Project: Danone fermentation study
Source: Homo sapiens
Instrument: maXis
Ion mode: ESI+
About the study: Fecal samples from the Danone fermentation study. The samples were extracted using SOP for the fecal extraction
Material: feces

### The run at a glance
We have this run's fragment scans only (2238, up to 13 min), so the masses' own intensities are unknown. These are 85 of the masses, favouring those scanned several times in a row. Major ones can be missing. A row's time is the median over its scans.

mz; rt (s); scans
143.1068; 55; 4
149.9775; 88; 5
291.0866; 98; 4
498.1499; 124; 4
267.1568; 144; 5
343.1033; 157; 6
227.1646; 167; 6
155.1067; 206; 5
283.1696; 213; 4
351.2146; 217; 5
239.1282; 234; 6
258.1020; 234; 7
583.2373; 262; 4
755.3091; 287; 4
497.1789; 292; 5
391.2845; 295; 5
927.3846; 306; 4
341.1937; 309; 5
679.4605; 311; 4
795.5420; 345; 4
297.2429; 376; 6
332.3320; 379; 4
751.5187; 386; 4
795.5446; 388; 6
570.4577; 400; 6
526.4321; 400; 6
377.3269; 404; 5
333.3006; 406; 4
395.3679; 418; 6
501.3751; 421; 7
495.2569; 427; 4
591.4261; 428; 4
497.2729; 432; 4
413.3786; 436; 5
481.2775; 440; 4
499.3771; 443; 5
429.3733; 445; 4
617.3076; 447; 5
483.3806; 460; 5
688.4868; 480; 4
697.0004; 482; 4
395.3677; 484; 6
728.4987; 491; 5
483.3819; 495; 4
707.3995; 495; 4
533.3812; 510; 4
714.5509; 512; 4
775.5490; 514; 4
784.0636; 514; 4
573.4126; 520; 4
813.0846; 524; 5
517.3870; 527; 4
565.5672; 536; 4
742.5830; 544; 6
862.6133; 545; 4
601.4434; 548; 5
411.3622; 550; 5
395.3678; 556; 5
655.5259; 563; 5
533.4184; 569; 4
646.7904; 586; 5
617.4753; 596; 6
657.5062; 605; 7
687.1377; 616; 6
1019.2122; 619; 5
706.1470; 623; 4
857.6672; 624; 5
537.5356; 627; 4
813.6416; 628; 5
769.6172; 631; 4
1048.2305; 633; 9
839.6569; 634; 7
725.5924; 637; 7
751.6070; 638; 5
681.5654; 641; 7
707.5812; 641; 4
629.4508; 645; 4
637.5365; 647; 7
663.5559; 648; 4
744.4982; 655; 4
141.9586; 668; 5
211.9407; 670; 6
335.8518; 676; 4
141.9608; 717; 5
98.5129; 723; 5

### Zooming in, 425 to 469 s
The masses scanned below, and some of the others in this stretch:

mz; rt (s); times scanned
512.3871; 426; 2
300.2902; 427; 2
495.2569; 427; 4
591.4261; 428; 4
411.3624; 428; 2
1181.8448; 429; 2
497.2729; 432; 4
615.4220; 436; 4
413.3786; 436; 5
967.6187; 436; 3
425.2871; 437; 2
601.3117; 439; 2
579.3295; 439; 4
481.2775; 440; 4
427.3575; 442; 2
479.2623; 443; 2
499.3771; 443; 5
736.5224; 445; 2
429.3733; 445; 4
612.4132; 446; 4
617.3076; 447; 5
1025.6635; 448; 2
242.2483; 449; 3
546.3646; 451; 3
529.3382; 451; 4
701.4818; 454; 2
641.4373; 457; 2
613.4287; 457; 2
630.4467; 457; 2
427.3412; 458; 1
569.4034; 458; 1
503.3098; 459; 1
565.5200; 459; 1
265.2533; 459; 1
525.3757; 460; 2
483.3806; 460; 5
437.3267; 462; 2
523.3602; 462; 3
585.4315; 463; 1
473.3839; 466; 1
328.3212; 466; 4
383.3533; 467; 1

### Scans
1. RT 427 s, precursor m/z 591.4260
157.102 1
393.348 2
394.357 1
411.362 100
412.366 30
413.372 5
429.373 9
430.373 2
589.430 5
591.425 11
Likely formula C35H58O7 ([M+H]+, ion C35H59O7+).
Annotated peaks:
591.425 C35H59O7+ (precursor)
429.373 C29H49O2+
411.362 C29H47O+
Structure candidates for C35H58O7 [M+H]+, most likely first:
CCC(CCC(C)C1CCC2C3C(=O)C=C4CC(OC5OC(CO)C(O)C(O)C5O)CCC4(C)C3CCC12C)C(C)C (0.47)
not listed (0.53)

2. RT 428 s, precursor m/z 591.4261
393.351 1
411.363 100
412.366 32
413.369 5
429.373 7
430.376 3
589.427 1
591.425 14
Likely formula C35H58O7 ([M+H]+, ion C35H59O7+).
Annotated peaks:
591.425 C35H59O7+ (precursor)
429.373 C29H49O2+
411.363 C29H47O+
Structure candidates for C35H58O7 [M+H]+, most likely first:
CCC(CCC(C)C1CCC2C3C(=O)C=C4CC(OC5OC(CO)C(O)C(O)C5O)CCC4(C)C3CCC12C)C(C)C (0.47)
not listed (0.53)

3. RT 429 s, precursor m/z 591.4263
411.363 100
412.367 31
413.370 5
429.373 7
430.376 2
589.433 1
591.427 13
Likely formula C35H58O7 ([M+H]+, ion C35H59O7+).
Annotated peaks:
591.427 C35H59O7+ (precursor)
429.373 C29H49O2+
411.363 C29H47O+
Structure candidates for C35H58O7 [M+H]+, most likely first:
CCC(CCC(C)C1CCC2C3C(=O)C=C4CC(OC5OC(CO)C(O)C(O)C5O)CCC4(C)C3CCC12C)C(C)C (0.47)
not listed (0.53)

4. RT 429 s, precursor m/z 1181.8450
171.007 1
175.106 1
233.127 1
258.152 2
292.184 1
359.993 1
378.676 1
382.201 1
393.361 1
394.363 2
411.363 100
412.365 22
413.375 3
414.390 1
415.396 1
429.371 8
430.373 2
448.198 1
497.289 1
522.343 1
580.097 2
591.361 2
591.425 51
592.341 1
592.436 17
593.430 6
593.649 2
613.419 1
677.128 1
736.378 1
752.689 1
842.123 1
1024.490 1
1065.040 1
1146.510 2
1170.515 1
Comes out with scan 1, and together they fit one molecule, C35H58O7, as [M+H]+ there and [2M+H]+ here. That would make the ion C70H117O14+.
Annotated peaks:
429.371 C29H49O2+
411.363 C29H47O+

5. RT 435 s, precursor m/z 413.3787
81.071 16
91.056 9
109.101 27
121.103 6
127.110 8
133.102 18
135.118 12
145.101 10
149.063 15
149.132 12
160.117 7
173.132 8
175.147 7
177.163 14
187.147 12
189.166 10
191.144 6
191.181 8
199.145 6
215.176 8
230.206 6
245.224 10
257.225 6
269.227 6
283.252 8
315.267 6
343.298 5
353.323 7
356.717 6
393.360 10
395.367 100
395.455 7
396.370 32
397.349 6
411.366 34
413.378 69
Composition C29H49O+; not identified further.
Annotated peaks:
413.378 C29H49O+ (precursor)
395.367 C29H47+ (loss of H2O)
343.298 C24H39O+ (loss of C5H10)
315.267 C22H35O+ (loss of C7H14)
269.227 C20H29+
257.225 C19H29+
191.144 C13H19O+
187.147 C14H19+
177.163 C13H21+
175.147 C13H19+
173.132 C13H17+
149.132 C11H17+
145.101 C11H13+
133.102 C10H13+
109.101 C8H13+
Structure candidates for C29H48O [M+H]+, most likely first:
Vitamin D5, C=C1CCC(O)CC1=CC=C1CCCC2(C)C1CCC2C(C)CCC(CC)C(C)C (0.04)
4,4-dimethyl-5alpha-cholesta-8,24-dien-3beta-ol, CC(C)=CCCC(C)C1CCC2C3=C(CCC21C)C1(C)CCC(O)C(C)(C)C1CC3 (0.04)
29-Norlanosterol, CC(C)=CCCC(C)C1CCC2(C)C3=C(CCC12C)C1(C)CCC(O)C(C)C1CC3 (0.04)
not listed (0.88)

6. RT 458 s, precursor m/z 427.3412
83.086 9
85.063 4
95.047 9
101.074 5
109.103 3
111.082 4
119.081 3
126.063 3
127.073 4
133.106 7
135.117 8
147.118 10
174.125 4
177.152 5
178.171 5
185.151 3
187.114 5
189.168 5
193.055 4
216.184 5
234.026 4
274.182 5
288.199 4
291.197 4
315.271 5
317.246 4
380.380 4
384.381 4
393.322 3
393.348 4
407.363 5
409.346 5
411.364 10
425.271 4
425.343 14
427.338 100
Low-mass fragments fit 135.117 C10H15+, 119.081 C4H11N2O2+, 83.086 C6H11+. Formula: undetermined. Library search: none.

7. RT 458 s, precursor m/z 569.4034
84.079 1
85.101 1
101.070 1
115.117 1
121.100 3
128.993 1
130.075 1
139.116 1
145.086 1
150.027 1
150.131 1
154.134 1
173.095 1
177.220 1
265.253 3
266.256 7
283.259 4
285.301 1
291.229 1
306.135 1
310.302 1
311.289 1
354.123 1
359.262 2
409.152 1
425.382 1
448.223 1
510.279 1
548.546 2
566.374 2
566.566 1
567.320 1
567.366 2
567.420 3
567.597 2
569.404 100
Low-mass fragments fit 145.086 C7H13O3+, 101.070 C4H9N2O+, 85.101 C6H13+. Formula: undetermined. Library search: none.

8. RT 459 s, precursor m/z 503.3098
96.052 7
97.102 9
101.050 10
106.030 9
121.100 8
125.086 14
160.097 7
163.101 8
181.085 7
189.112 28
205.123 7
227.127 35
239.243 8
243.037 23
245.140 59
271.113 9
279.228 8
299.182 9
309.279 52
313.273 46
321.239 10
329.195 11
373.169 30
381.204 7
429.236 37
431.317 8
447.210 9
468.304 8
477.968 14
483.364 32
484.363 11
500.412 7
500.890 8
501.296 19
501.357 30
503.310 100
Low-mass fragments fit 160.097 C7H14NO3+, 97.102 C7H13+. Formula: undetermined. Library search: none.

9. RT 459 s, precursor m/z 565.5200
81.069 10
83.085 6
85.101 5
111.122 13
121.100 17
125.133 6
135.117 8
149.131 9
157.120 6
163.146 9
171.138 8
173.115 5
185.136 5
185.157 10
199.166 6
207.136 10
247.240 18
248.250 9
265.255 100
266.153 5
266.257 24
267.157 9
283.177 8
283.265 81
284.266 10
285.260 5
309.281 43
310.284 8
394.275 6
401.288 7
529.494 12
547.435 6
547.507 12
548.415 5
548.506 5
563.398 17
Composition C36H69O4+; not identified further. A better scan would help confirm this.

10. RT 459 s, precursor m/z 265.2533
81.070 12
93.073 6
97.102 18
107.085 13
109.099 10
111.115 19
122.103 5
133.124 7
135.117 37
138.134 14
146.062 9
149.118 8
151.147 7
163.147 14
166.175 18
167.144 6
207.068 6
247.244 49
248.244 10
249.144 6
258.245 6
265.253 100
Likely formula C18H32O ([M+H]+, ion C18H33O+).

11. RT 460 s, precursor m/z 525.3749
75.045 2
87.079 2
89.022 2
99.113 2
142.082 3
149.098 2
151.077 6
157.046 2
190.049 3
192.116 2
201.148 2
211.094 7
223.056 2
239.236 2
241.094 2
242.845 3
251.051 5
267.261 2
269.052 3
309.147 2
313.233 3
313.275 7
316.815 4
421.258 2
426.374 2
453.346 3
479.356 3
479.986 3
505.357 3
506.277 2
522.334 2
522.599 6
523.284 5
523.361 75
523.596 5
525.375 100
Tentative composition C28H54NaO7+. A better scan would help confirm this.

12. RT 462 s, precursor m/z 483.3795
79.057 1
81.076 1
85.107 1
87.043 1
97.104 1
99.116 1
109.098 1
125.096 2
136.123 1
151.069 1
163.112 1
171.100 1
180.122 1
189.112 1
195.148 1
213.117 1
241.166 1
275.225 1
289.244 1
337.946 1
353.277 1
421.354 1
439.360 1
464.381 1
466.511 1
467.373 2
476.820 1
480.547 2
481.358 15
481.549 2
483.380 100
Tentative composition C30H52NaO3+. A better scan would help confirm this.

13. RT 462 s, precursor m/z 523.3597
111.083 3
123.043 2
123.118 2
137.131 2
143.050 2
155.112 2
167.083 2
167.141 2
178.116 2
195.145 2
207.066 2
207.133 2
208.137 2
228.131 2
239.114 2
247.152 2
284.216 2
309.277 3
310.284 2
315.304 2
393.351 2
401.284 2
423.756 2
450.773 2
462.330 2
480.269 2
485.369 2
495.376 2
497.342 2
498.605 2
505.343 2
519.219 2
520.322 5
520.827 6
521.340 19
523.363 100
Tentative composition C30H51O7+. A better scan would help confirm this.

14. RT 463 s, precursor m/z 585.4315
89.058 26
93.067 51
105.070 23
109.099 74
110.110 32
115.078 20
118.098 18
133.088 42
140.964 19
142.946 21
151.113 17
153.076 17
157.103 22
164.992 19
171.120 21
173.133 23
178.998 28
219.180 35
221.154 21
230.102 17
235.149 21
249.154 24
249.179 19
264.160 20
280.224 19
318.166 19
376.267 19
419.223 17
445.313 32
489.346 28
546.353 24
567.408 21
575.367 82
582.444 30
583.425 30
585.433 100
Composition C40H57O3+; not identified further. A better scan would help confirm this. Much of the strong signal is not assigned to this ion.

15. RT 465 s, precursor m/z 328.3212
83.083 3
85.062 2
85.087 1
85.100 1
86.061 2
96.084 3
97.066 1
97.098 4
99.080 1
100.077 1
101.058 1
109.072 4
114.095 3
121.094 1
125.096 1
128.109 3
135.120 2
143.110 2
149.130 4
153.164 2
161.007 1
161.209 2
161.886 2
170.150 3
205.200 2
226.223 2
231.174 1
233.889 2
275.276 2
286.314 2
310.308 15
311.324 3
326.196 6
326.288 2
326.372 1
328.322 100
Composition C20H42NO2+; not identified further.

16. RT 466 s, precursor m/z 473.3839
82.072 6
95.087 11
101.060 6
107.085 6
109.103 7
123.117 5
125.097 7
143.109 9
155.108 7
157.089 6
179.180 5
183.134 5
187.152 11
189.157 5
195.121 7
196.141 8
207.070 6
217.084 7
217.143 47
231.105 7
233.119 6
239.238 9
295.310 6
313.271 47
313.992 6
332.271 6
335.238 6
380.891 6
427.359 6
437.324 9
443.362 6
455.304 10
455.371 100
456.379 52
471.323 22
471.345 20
Tentative composition C27H53O6+.
Annotated peaks:
455.371 C27H51O5+ (loss of H2O)
217.143 C11H21O4+
125.097 C8H13O+
123.117 C9H15+
107.085 C8H11+
101.060 C5H9O2+

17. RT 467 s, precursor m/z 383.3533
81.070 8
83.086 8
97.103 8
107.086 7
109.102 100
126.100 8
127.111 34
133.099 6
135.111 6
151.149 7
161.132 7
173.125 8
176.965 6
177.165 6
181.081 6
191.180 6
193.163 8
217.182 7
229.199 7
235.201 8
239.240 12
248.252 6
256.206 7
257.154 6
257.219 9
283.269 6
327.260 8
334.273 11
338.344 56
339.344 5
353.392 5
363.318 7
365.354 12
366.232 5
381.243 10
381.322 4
Tentative composition C24H47O3+.
Annotated peaks:
161.132 C12H17+
127.111 C8H15O+
109.102 C8H13+
107.086 C8H11+
83.086 C6H11+
81.070 C6H9+

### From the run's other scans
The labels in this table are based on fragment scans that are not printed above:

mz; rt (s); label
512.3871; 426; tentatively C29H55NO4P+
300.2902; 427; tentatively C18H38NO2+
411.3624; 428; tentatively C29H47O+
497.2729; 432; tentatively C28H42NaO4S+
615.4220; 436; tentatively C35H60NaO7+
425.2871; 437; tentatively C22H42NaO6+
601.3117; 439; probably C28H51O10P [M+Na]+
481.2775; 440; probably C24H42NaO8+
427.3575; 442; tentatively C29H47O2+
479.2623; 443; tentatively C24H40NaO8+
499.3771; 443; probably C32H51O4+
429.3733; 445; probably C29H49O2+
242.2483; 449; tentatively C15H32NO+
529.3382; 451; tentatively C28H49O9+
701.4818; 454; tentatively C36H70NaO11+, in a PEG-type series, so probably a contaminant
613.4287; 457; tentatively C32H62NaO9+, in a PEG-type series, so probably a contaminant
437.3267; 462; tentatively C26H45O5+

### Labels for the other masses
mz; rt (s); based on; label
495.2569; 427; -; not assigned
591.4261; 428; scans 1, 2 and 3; probably C35H58O7 [M+H]+
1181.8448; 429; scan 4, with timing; probably [2M+H]+ of the molecule that gives 591.4261 (C35H58O7)
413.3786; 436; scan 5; C29H49O+
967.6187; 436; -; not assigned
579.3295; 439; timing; probably [M+H]+ of the molecule that gives 601.3117 (C28H51O10P)
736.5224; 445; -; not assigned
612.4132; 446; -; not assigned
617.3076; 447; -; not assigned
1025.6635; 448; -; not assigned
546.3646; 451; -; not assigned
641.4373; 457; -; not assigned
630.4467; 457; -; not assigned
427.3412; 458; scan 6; not assigned
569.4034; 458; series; likely a PEG-type polymer or detergent, in a series 44.026 Da apart in neutral mass
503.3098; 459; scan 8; not assigned
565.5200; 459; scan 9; probably C36H69O4+
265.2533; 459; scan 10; probably C18H32O [M+H]+
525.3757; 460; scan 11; tentatively C28H54NaO7+, in a PEG-type series, so probably a contaminant
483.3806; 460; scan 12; tentatively C30H52NaO3+
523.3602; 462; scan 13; tentatively C30H51O7+
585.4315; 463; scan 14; probably C40H57O3+ (the spectrum may be mixed)
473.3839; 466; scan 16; tentatively C27H53O6+
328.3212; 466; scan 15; probably C20H42NO2+
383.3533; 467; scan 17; tentatively C24H47O3+

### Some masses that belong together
- At 428 s, 2 masses probably come from one molecule, C35H58O7: 591.4261 [M+H]+ and 1181.8448 [2M+H]+.
- At 439 s, 2 masses probably come from one molecule, C28H51O10P: 601.3117 [M+Na]+ and 579.3295 [M+H]+.